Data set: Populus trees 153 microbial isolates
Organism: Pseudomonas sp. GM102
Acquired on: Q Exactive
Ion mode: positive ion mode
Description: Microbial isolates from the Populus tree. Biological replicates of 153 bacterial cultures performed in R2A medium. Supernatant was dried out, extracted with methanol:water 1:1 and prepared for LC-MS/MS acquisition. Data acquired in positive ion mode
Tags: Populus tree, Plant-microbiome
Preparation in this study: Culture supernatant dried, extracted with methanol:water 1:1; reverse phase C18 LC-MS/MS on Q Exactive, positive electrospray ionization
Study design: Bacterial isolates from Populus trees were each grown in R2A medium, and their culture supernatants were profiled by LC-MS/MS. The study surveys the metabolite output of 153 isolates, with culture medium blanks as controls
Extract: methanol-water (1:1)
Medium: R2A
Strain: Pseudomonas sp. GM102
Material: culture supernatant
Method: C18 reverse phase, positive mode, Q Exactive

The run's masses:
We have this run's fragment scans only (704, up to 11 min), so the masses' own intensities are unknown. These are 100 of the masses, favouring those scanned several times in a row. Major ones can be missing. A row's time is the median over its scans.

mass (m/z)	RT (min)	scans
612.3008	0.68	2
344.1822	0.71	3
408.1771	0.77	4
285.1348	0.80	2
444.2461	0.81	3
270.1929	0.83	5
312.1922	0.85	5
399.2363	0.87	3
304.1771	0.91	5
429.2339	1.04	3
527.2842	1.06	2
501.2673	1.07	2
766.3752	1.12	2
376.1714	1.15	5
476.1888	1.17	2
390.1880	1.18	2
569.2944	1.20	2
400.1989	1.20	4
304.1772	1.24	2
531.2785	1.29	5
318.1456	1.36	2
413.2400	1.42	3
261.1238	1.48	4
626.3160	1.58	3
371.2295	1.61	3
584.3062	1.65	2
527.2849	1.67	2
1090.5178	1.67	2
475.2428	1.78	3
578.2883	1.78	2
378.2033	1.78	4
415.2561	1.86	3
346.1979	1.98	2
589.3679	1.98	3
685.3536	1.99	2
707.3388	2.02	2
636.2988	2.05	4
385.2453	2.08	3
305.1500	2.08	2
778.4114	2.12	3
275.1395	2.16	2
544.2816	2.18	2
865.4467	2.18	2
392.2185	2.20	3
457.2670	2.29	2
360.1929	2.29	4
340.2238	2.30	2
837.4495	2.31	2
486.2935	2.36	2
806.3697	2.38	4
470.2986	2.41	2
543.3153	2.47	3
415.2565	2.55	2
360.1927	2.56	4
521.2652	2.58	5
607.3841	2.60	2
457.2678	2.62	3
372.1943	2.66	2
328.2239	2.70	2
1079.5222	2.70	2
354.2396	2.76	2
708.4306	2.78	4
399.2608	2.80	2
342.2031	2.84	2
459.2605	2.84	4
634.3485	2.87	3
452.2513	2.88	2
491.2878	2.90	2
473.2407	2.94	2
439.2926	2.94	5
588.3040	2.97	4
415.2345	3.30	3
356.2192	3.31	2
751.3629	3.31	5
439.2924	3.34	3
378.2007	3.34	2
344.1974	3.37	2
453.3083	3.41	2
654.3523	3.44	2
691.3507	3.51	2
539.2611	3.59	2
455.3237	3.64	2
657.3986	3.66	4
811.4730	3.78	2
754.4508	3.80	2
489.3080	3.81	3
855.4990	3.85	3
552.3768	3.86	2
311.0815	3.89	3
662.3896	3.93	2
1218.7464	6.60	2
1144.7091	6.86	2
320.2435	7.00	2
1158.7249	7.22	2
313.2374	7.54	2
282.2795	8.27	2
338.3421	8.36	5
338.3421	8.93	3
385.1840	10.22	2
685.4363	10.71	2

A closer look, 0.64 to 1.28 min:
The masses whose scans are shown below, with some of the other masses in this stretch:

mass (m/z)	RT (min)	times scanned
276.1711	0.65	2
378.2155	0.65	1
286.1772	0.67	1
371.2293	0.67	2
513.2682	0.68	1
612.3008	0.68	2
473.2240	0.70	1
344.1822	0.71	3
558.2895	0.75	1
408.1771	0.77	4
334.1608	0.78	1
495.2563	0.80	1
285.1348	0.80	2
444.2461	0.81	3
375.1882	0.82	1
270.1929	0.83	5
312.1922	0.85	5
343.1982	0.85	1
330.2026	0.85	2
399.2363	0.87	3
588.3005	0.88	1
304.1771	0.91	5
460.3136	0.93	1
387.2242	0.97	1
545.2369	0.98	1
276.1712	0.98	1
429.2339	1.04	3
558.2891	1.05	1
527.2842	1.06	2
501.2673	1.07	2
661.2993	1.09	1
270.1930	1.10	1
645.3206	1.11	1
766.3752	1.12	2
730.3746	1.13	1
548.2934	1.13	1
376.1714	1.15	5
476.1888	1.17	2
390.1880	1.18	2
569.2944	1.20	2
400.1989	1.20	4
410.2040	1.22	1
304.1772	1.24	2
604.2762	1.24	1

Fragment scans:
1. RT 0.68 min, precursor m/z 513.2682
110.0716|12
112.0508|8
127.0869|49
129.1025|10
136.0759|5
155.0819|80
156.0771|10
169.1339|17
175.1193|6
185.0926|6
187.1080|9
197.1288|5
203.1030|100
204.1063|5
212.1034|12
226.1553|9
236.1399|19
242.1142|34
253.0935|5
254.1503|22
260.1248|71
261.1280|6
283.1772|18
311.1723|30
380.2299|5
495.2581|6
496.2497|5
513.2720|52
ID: Formula candidates: C22H37N6O8+ 0.17. Small ions: 169.1339 C9H17N2O+, 156.0771 C6H10N3O2+, 155.0819 C7H11N2O2+, 127.0869 C6H11N2O+, 112.0508 C4H6N3O+, 110.0716 C5H8N3+.

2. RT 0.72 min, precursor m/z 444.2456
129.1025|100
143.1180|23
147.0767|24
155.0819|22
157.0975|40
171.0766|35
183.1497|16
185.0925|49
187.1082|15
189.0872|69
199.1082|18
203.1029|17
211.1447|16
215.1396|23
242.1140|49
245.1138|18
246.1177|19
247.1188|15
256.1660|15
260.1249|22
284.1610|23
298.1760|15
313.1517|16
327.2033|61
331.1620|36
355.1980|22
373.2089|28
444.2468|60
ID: Best ion formula, uncertain: C19H34N5O7+. (p = 0.80).
Peaks: 143.1180 C7H15N2O+; 147.0767 C5H11N2O3+; 155.0819 C7H11N2O2+; 157.0975 C7H13N2O2+; 171.0766 C7H11N2O3+; 183.1497 C10H19N2O+; 185.0925 C8H13N2O3+; 187.1082 C8H15N2O3+; 189.0872 C7H13N2O4+; 199.1082 C9H15N2O3+; 203.1029 C8H15N2O4+; 211.1447 C11H19N2O2+; 215.1396 C10H19N2O3+; 242.1140 C10H16N3O4+; 245.1138 C10H17N2O5+; 247.1188 C11H19O6+; 256.1660 C12H22N3O3+; 260.1249 C10H18N3O5+; 284.1610 C13H22N3O4+; 298.1760 C14H24N3O4+; 313.1517 C13H21N4O5+; 327.2033 C15H27N4O4+; 331.1620 C13H23N4O6+; 355.1980 C16H27N4O5+ (loss of C3H7NO2); 373.2089 C16H29N4O6+ (loss of C3H5NO); 444.2468 C19H34N5O7+ (precursor)

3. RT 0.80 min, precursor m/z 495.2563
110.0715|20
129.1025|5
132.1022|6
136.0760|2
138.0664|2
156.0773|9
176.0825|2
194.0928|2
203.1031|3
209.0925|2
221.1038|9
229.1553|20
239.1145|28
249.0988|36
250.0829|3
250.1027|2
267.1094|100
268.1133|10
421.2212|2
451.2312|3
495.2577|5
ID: C22H35N6O7+; most likely C22H34N6O7 as [M+H]+. No structure assigned. (p = 0.99). Class: Polypeptides.
Peaks: 110.0715 C5H8N3+; 132.1022 C6H14NO2+; 156.0773 C6H10N3O2+; 221.1038 C10H13N4O2+; 229.1553 C11H21N2O3+; 239.1145 C10H15N4O3+; 249.0988 C11H13N4O3+; 267.1094 C11H15N4O4+; 495.2577 C22H35N6O7+ (precursor)

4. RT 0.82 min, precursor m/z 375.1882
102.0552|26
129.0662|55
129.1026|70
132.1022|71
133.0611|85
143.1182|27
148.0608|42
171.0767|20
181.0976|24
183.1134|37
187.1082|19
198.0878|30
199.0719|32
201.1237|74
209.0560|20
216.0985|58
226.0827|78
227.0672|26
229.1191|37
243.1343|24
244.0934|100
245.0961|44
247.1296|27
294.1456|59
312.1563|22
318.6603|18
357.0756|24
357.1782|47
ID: Tentatively Glu-Asn-Ile, CCC(C)C(NC(=O)C(CC(N)=O)NC(=O)C(N)CCC(=O)O)C(=O)O or a related isomer (C15H26N4O7, [M+H]+). (p = 0.51).
Peaks: 102.0552 C4H8NO2+; 129.0662 C5H9N2O2+; 132.1022 C6H14NO2+; 133.0611 C4H9N2O3+; 143.1182 C7H15N2O+; 148.0608 C5H10NO4+; 171.0767 C7H11N2O3+; 181.0976 C9H13N2O2+; 183.1134 C9H15N2O2+; 187.1082 C8H15N2O3+; 198.0878 C8H12N3O3+; 199.0719 C8H11N2O4+; 201.1237 C9H17N2O3+; 216.0985 C8H14N3O4+; 226.0827 C9H12N3O4+; 227.0672 C9H11N2O5+; 229.1191 C10H17N2O4+; 243.1343 C11H19N2O4+; 244.0934 C9H14N3O5+; 247.1296 C10H19N2O5+; 294.1456 C14H20N3O4+; 312.1563 C14H22N3O5+ (loss of CH5NO2); 357.1782 C15H25N4O6+ (loss of H2O)

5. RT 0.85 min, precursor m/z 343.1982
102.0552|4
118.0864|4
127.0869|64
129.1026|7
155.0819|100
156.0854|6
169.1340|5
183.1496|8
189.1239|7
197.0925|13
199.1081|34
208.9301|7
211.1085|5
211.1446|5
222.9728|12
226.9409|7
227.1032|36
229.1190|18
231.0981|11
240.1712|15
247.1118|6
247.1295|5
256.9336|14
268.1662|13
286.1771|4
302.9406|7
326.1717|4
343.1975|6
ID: C15H27N4O5+; most likely C15H26N4O5 as [M+H]+. No structure assigned. (p = 0.98). Class: Polypeptides.
Peaks: 102.0552 C4H8NO2+; 127.0869 C6H11N2O+; 155.0819 C7H11N2O2+; 169.1340 C9H17N2O+; 183.1496 C10H19N2O+; 189.1239 C8H17N2O3+; 197.0925 C9H13N2O3+; 199.1081 C9H15N2O3+; 211.1085 C10H15N2O3+; 211.1446 C11H19N2O2+; 227.1032 C10H15N2O4+; 229.1190 C10H17N2O4+; 231.0981 C9H15N2O5+; 240.1712 C12H22N3O2+; 247.1295 C10H19N2O5+ (loss of C5H8N2); 268.1662 C13H22N3O3+ (loss of C2H5NO2); 286.1771 C13H24N3O4+ (loss of C2H3NO); 326.1717 C15H24N3O5+ (loss of NH3); 343.1975 C15H27N4O5+ (precursor)

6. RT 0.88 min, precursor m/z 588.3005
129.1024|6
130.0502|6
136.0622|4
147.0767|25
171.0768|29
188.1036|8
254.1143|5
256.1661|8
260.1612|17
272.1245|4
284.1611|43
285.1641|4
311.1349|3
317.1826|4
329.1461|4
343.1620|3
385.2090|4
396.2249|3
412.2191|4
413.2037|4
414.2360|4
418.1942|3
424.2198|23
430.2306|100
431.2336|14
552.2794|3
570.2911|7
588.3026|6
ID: C24H42N7O10+; most likely C24H41N7O10 as [M+H]+. No structure assigned. (p = 0.91).
Peaks: 130.0502 C5H8NO3+; 136.0622 C5H6N5+; 147.0767 C5H11N2O3+; 171.0768 C7H11N2O3+; 188.1036 C7H14N3O3+; 256.1661 C12H22N3O3+; 317.1826 C13H25N4O5+; 385.2090 C17H29N4O6+; 430.2306 C18H32N5O7+; 588.3026 C24H42N7O10+ (precursor)

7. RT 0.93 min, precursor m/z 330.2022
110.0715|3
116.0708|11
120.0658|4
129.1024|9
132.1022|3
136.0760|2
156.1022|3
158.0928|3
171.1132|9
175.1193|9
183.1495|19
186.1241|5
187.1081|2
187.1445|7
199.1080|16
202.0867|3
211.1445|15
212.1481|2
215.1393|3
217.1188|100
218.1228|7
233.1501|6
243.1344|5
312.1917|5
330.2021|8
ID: C15H28N3O5+; most likely C15H27N3O5 as [M+H]+. No structure assigned. (p = 0.99). Class: Carboxylic acids and derivatives.
Possible structures for C15H27N3O5 [M+H]+ (probability): 0.24 Ile-Pro-Thr, CCC(C)C(N)C(=O)N1CCCC1C(=O)NC(C(=O)O)C(C)O; 0.08 Leu-Pro-Thr, CC(C)CC(N)C(=O)N1CCCC1C(=O)NC(C(=O)O)C(C)O; 0.68 something else
Peaks: 116.0708 C5H10NO2+; 171.1132 C8H15N2O2+; 183.1495 C10H19N2O+; 186.1241 C8H16N3O2+; 187.1445 C9H19N2O2+; 199.1080 C9H15N2O3+; 211.1445 C11H19N2O2+; 217.1188 C9H17N2O4+; 233.1501 C10H21N2O4+ (loss of C5H7NO); 243.1344 C11H19N2O4+ (loss of C4H9NO); 312.1917 C15H26N3O4+ (loss of H2O); 330.2021 C15H28N3O5+ (precursor)

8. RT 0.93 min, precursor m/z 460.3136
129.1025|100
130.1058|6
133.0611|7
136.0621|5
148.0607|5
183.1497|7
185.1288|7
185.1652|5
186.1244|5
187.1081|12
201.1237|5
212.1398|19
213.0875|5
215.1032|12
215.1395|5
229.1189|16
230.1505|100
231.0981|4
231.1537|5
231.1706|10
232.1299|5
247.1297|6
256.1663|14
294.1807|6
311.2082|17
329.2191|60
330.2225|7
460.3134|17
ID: C21H42N5O6+; most likely C21H41N5O6 as [M+H]+. No structure assigned. (p = 0.99).
Peaks: 133.0611 C4H9N2O3+; 136.0621 C5H6N5+; 148.0607 C5H10NO4+; 183.1497 C10H19N2O+; 185.1288 C9H17N2O2+; 185.1652 C10H21N2O+; 186.1244 C8H16N3O2+; 187.1081 C8H15N2O3+; 201.1237 C9H17N2O3+; 212.1398 C10H18N3O2+; 213.0875 C9H13N2O4+; 215.1032 C9H15N2O4+; 215.1395 C10H19N2O3+; 229.1189 C10H17N2O4+; 230.1505 C10H20N3O3+; 231.0981 C9H15N2O5+; 231.1706 C11H23N2O3+; 232.1299 C9H18N3O4+; 247.1297 C10H19N2O5+; 256.1663 C12H22N3O3+; 311.2082 C15H27N4O3+; 329.2191 C15H29N4O4+; 460.3134 C21H42N5O6+ (precursor)

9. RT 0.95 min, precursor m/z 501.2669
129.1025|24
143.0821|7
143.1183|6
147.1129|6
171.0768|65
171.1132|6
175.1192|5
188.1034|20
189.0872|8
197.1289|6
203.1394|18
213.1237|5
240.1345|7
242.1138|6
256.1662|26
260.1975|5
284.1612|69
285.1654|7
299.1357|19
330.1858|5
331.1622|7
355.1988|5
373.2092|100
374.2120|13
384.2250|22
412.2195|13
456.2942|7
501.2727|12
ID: C21H37N6O8+; most likely C21H36N6O8 as [M+H]+. No structure assigned. (p = 0.91).
Peaks: 143.0821 C6H11N2O2+; 143.1183 C7H15N2O+; 147.1129 C6H15N2O2+; 171.0768 C7H11N2O3+; 171.1132 C8H15N2O2+; 175.1192 C6H15N4O2+; 188.1034 C7H14N3O3+; 189.0872 C7H13N2O4+; 197.1289 C10H17N2O2+; 203.1394 C9H19N2O3+; 213.1237 C10H17N2O3+; 240.1345 C11H18N3O3+; 242.1138 C10H16N3O4+; 256.1662 C12H22N3O3+; 260.1975 C12H26N3O3+; 284.1612 C13H22N3O4+; 299.1357 C12H19N4O5+; 331.1622 C13H23N4O6+; 355.1988 C16H27N4O5+; 373.2092 C16H29N4O6+; 384.2250 C17H30N5O5+; 412.2195 C18H30N5O6+ (loss of C3H7NO2); 501.2727 C21H37N6O8+ (precursor)

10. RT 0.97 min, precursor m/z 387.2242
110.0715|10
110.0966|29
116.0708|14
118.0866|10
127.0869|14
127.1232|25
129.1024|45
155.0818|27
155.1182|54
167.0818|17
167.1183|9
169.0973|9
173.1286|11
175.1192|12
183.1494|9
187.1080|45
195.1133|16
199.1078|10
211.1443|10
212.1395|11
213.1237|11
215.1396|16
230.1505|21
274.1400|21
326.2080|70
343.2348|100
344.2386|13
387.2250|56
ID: C17H31N4O6+; most likely C17H30N4O6 as [M+H]+. No structure assigned. (p = 0.90).
Peaks: 110.0715 C5H8N3+; 110.0966 C7H12N+; 116.0708 C5H10NO2+; 118.0866 C5H12NO2+; 127.0869 C6H11N2O+; 127.1232 C7H15N2+; 155.0818 C7H11N2O2+; 155.1182 C8H15N2O+; 167.0818 C8H11N2O2+; 167.1183 C9H15N2O+; 169.0973 C8H13N2O2+; 173.1286 C8H17N2O2+; 175.1192 C6H15N4O2+; 183.1494 C10H19N2O+; 187.1080 C8H15N2O3+; 195.1133 C10H15N2O2+; 199.1078 C9H15N2O3+; 211.1443 C11H19N2O2+; 212.1395 C10H18N3O2+; 213.1237 C10H17N2O3+; 215.1396 C10H19N2O3+; 230.1505 C10H20N3O3+; 274.1400 C11H20N3O5+; 326.2080 C16H28N3O4+ (loss of CH3NO2); 343.2348 C16H31N4O4+ (loss of CO2); 387.2250 C17H31N4O6+ (precursor)

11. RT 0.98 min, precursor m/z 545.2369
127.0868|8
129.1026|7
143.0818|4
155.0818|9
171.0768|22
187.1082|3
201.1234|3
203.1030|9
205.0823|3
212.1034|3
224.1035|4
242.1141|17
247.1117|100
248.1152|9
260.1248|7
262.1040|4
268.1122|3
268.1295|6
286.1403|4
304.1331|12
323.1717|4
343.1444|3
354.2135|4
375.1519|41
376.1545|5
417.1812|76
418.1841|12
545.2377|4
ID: C22H37N6O8S+; most likely C22H36N6O8S as [M+H]+. No structure assigned. (p = 0.82).
Peaks: 127.0868 C6H11N2O+; 155.0818 C7H11N2O2+; 171.0768 C7H11N2O3+; 203.1030 C8H15N2O4+; 242.1141 C10H16N3O4+; 260.1248 C10H18N3O5+; 268.1295 C12H18N3O4+; 375.1519 C14H23N4O8+; 417.1812 C17H29N4O6S+; 545.2377 C22H37N6O8S+ (precursor)

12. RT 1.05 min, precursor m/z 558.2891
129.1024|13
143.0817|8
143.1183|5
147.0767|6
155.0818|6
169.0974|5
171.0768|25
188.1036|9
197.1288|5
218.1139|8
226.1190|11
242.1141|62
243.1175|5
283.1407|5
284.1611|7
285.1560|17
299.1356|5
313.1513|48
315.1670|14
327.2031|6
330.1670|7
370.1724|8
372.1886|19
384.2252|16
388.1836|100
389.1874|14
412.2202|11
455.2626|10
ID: C23H40N7O9+; most likely C23H39N7O9 as [M+H]+. No structure assigned. (p = 0.91).
Peaks: 143.0817 C6H11N2O2+; 143.1183 C7H15N2O+; 147.0767 C5H11N2O3+; 155.0818 C7H11N2O2+; 169.0974 C8H13N2O2+; 171.0768 C7H11N2O3+; 188.1036 C7H14N3O3+; 197.1288 C10H17N2O2+; 218.1139 C8H16N3O4+; 226.1190 C10H16N3O3+; 242.1141 C10H16N3O4+; 283.1407 C12H19N4O4+; 285.1560 C12H21N4O4+; 299.1356 C12H19N4O5+; 313.1513 C13H21N4O5+; 315.1670 C13H23N4O5+; 327.2031 C15H27N4O4+; 330.1670 C14H24N3O6+; 370.1724 C15H24N5O6+; 372.1886 C15H26N5O6+; 384.2252 C17H30N5O5+; 388.1836 C15H26N5O7+; 412.2202 C18H30N5O6+; 455.2626 C20H35N6O6+

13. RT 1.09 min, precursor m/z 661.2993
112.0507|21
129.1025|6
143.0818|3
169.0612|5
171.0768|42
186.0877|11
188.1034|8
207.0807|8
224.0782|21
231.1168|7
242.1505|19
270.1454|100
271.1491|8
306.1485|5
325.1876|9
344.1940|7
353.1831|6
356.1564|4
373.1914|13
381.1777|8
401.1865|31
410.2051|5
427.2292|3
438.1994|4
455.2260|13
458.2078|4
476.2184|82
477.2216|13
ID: Small ions: 171.0768 C7H11N2O3+, 112.0507 C4H6N3O+.

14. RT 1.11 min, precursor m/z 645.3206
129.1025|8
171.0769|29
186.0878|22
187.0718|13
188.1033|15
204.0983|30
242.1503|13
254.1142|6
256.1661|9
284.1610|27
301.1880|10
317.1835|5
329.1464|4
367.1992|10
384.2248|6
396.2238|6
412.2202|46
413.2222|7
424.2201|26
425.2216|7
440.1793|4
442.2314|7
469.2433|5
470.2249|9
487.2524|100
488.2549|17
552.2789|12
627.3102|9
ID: C26H45N8O11+; most likely C26H44N8O11 as [M+H]+. No structure assigned. (p = 0.96).
Peaks: 171.0769 C7H11N2O3+; 186.0878 C7H12N3O3+; 187.0718 C7H11N2O4+; 188.1033 C7H14N3O3+; 204.0983 C7H14N3O4+; 242.1503 C11H20N3O3+; 256.1661 C12H22N3O3+; 317.1835 C14H21N8O+; 384.2248 C17H30N5O5+; 412.2202 C18H30N5O6+; 424.2201 C19H30N5O6+; 470.2249 C20H32N5O8+; 552.2789 C24H38N7O8+ (loss of C2H7NO3); 627.3102 C26H43N8O10+ (loss of H2O)

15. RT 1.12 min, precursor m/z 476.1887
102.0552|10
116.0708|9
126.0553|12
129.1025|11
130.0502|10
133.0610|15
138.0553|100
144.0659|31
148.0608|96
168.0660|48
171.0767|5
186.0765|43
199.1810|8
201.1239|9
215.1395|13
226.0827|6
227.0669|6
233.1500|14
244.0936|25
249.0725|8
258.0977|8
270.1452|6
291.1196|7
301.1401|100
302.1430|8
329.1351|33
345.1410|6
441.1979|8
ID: C19H29N3O11, [M+H]+: (anNAM)-Ae or an isomer (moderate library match). CC(=O)NC1C2OCC(O2)C(O)C1OC(C)C(=O)NC(C)C(=O)NC(CCC(=O)O)C(=O)O.
Peaks: 102.0552 C4H8NO2+; 116.0708 C5H10NO2+; 126.0553 C6H8NO2+; 130.0502 C5H8NO3+; 138.0553 C7H8NO2+; 144.0659 C6H10NO3+; 148.0608 C5H10NO4+; 168.0660 C8H10NO3+; 186.0765 C8H12NO4+; 258.0977 C11H16NO6+; 301.1401 C13H21N2O6+; 329.1351 C14H21N2O7+

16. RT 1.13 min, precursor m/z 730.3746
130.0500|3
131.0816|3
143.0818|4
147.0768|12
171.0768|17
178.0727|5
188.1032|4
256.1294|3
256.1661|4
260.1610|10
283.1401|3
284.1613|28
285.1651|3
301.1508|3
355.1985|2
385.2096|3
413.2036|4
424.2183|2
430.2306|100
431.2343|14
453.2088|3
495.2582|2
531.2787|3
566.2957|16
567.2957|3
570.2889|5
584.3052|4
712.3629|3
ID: Small ions: 171.0768 C7H11N2O3+, 147.0768 C5H11N2O3+.

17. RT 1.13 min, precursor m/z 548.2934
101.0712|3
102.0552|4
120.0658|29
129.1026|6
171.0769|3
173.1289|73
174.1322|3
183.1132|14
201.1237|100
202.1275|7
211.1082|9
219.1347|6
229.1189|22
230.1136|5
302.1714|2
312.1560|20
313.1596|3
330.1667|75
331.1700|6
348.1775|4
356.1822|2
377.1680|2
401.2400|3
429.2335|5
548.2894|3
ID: C23H42N5O10+; most likely C23H41N5O10 as [M+H]+. No structure assigned. (p = 1.00). Class: Carboxylic acids and derivatives.
Possible structures for C23H41N5O10 [M+H]+ (probability): 0.11 CC(C)C(NC(=O)C(CCC(=O)O)NC(=O)C(NC(=O)C(N)C(C)O)C(C)C)C(=O)NC(C(=O)O)C(C)O (in silico); 0.89 something else
Peaks: 102.0552 C4H8NO2+; 173.1289 C8H17N2O2+; 183.1132 C9H15N2O2+; 201.1237 C9H17N2O3+; 211.1082 C10H15N2O3+; 219.1347 C9H19N2O4+; 229.1189 C10H17N2O4+; 230.1136 C9H16N3O4+; 312.1560 C14H22N3O5+; 330.1667 C14H24N3O6+; 429.2335 C19H33N4O7+; 548.2894 C23H42N5O10+ (precursor)

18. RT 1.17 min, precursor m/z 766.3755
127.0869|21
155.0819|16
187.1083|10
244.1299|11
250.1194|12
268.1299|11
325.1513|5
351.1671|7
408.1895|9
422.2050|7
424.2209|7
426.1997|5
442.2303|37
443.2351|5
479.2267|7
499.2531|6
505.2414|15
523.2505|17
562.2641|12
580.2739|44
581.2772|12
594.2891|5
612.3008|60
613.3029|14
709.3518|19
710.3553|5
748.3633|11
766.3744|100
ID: Best ion formula, uncertain: C33H52N9O12+. (p = 0.78).
Peaks: 127.0869 C6H11N2O+; 155.0819 C7H11N2O2+; 187.1083 C8H15N2O3+; 250.1194 C12H16N3O3+; 709.3518 C31H49N8O11+ (loss of C2H3NO); 748.3633 C33H50N9O11+ (loss of H2O); 766.3744 C33H52N9O12+ (precursor)

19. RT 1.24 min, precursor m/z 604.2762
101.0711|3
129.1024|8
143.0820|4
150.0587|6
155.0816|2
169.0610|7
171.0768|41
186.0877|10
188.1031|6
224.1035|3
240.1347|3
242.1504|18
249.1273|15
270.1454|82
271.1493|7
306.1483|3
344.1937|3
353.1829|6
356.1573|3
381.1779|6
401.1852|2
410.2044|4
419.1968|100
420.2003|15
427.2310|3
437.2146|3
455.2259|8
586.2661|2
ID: C24H42N7O9S+; most likely C24H41N7O9S as [M+H]+. No structure assigned. (p = 0.96). Class: Carboxylic acids and derivatives.
Possible structures for C24H41N7O9S [M+H]+ (probability): 0.19 CSCCC(NC(=O)C(NC(=O)CNC(=O)C1CC(O)CN1C(=O)C(CCC(N)=O)NC(=O)CN)C(C)C)C(=O)O (in silico); 0.81 something else
Peaks: 143.0820 C6H11N2O2+; 150.0587 C5H12NO2S+; 169.0610 C7H9N2O3+; 171.0768 C7H11N2O3+; 186.0877 C7H12N3O3+; 188.1031 C7H14N3O3+; 242.1504 C11H20N3O3+; 353.1829 C16H25N4O5+; 381.1779 C17H25N4O6+; 419.1968 C17H31N4O6S+; 455.2259 C19H31N6O7+

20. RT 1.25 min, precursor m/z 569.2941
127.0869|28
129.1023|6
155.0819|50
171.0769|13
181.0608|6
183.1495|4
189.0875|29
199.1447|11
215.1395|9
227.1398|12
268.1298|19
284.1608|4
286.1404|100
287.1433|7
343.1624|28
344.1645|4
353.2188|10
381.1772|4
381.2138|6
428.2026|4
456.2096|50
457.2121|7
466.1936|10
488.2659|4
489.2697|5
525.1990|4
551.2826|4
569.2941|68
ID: C25H41N6O9+; most likely C25H40N6O9 as [M+H]+. No structure assigned. (p = 0.96).
Peaks: 127.0869 C6H11N2O+; 155.0819 C7H11N2O2+; 171.0769 C7H11N2O3+; 181.0608 C8H9N2O3+; 189.0875 C7H13N2O4+; 199.1447 C10H19N2O2+; 215.1395 C10H19N2O3+; 227.1398 C11H19N2O3+; 268.1298 C12H18N3O4+; 286.1404 C12H20N3O5+; 343.1624 C14H23N4O6+; 353.2188 C17H29N4O4+; 428.2026 C19H30N3O8+; 456.2096 C19H30N5O8+; 466.1936 C20H28N5O8+; 569.2941 C25H41N6O9+ (precursor)

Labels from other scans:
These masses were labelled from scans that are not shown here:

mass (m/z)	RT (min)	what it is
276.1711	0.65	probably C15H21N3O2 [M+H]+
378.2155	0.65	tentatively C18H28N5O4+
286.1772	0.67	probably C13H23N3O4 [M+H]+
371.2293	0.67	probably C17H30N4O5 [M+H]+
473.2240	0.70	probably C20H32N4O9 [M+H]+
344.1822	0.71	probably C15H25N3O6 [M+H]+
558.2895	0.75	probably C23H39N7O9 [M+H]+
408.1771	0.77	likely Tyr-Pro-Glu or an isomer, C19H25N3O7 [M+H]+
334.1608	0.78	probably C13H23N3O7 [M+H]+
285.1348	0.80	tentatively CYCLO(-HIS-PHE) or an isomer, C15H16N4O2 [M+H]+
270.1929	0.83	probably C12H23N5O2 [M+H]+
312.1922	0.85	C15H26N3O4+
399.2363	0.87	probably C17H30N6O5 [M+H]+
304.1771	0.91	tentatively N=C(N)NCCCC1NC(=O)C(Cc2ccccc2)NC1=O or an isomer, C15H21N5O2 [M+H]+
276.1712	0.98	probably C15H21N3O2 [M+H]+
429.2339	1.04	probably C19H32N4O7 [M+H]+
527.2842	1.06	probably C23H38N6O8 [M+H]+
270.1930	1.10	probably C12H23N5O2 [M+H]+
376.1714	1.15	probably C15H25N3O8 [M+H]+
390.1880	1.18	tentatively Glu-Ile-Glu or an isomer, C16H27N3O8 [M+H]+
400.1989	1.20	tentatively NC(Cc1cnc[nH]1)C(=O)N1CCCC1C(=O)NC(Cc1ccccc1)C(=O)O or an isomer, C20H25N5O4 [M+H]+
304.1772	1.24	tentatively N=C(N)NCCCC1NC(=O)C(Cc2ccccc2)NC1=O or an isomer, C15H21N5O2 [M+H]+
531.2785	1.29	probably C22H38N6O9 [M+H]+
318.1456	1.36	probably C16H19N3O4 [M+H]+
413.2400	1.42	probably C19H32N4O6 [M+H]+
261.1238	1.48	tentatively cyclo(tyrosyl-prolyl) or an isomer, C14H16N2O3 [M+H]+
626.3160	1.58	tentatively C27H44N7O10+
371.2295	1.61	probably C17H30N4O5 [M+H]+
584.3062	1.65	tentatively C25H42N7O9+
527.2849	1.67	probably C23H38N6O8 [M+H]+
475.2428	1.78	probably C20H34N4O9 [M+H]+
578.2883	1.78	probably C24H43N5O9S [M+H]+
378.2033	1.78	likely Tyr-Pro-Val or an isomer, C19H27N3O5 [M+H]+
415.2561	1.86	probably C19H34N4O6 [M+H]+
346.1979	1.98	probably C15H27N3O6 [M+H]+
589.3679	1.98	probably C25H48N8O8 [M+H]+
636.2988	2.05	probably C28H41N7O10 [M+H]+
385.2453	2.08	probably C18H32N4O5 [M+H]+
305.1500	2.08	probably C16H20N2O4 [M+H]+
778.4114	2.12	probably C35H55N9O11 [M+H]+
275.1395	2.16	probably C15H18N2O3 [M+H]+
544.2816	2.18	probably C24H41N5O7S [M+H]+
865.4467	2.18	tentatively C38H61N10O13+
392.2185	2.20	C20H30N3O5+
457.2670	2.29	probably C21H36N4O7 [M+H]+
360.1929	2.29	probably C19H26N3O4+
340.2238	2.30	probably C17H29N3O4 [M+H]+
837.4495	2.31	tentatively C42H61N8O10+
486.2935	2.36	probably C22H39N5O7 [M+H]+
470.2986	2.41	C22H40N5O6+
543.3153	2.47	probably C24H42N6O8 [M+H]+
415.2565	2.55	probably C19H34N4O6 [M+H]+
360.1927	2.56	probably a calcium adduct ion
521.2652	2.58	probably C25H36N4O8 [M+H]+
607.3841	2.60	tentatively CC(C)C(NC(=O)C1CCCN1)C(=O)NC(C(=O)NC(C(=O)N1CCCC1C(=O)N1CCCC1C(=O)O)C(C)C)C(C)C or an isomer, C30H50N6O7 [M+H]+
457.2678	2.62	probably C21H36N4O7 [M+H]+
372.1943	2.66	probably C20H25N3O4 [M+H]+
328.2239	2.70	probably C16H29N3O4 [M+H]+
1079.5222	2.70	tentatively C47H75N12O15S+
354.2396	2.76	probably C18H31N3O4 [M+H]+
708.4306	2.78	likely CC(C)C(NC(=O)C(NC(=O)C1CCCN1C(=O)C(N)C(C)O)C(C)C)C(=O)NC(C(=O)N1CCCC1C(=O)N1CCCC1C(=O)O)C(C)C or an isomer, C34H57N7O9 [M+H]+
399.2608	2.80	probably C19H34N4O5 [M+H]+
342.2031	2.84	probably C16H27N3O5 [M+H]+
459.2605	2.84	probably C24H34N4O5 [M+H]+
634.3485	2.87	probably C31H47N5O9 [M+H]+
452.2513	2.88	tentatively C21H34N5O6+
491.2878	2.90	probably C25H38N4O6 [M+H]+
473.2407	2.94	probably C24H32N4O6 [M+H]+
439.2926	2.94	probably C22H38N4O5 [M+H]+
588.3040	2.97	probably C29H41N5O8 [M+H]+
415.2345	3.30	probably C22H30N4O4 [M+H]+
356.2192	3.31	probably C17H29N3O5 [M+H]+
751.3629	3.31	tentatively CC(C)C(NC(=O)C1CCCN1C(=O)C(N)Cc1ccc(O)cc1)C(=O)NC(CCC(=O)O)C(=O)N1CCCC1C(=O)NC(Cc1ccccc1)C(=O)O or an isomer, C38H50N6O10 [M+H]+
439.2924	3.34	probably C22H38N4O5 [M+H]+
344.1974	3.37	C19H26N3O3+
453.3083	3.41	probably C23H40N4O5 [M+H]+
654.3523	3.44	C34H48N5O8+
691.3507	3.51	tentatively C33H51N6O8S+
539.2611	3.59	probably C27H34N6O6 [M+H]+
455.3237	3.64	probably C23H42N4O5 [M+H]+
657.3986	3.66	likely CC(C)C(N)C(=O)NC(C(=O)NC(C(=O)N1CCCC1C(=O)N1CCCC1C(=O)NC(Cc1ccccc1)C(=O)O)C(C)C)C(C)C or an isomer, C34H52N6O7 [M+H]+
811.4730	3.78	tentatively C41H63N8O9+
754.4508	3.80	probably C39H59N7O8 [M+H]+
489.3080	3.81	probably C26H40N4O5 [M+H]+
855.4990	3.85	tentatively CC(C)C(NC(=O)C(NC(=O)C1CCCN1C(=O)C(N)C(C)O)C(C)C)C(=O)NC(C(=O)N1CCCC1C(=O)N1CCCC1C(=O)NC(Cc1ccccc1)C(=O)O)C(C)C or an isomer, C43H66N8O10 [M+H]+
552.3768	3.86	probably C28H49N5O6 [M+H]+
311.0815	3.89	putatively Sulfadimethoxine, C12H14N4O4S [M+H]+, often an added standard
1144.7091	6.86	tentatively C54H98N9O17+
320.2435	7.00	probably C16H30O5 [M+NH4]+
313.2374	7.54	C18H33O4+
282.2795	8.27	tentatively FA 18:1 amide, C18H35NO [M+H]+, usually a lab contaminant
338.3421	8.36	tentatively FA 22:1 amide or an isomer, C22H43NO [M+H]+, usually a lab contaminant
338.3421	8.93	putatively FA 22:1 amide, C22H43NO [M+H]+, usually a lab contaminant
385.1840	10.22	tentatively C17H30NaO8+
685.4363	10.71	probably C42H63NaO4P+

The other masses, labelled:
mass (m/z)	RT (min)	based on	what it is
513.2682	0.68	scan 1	unassigned
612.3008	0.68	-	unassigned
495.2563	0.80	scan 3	probably C22H34N6O7 [M+H]+
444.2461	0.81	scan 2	tentatively C19H34N5O7+
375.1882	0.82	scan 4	tentatively Glu-Asn-Ile or an isomer, C15H26N4O7 [M+H]+
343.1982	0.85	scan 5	probably C15H26N4O5 [M+H]+
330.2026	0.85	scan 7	probably C15H27N3O5 [M+H]+
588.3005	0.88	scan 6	probably C24H41N7O10 [M+H]+
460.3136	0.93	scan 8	probably C21H41N5O6 [M+H]+
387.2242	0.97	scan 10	probably C17H30N4O6 [M+H]+
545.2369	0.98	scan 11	probably C22H36N6O8S [M+H]+
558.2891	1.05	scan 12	probably C23H39N7O9 [M+H]+
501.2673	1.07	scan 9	probably C21H36N6O8 [M+H]+
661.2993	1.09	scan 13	unassigned
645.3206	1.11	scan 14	probably C26H44N8O11 [M+H]+
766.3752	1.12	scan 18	tentatively C33H52N9O12+
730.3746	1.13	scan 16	unassigned
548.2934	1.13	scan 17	probably C23H41N5O10 [M+H]+
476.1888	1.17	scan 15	tentatively (anNAM)-Ae or an isomer, C19H29N3O11 [M+H]+
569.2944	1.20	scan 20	probably C25H40N6O9 [M+H]+
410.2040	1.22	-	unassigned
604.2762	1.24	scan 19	probably C24H41N7O9S [M+H]+
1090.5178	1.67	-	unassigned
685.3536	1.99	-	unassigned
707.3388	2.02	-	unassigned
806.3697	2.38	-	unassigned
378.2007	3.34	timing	probably [M+Na]+ of the molecule that gives 356.2192 (C17H29N3O5)
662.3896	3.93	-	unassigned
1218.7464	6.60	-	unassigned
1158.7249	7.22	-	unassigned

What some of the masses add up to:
- At 3.31 min, 2 masses probably come from one molecule, C17H29N3O5: 356.2192 [M+H]+ and 378.2007 [M+Na]+.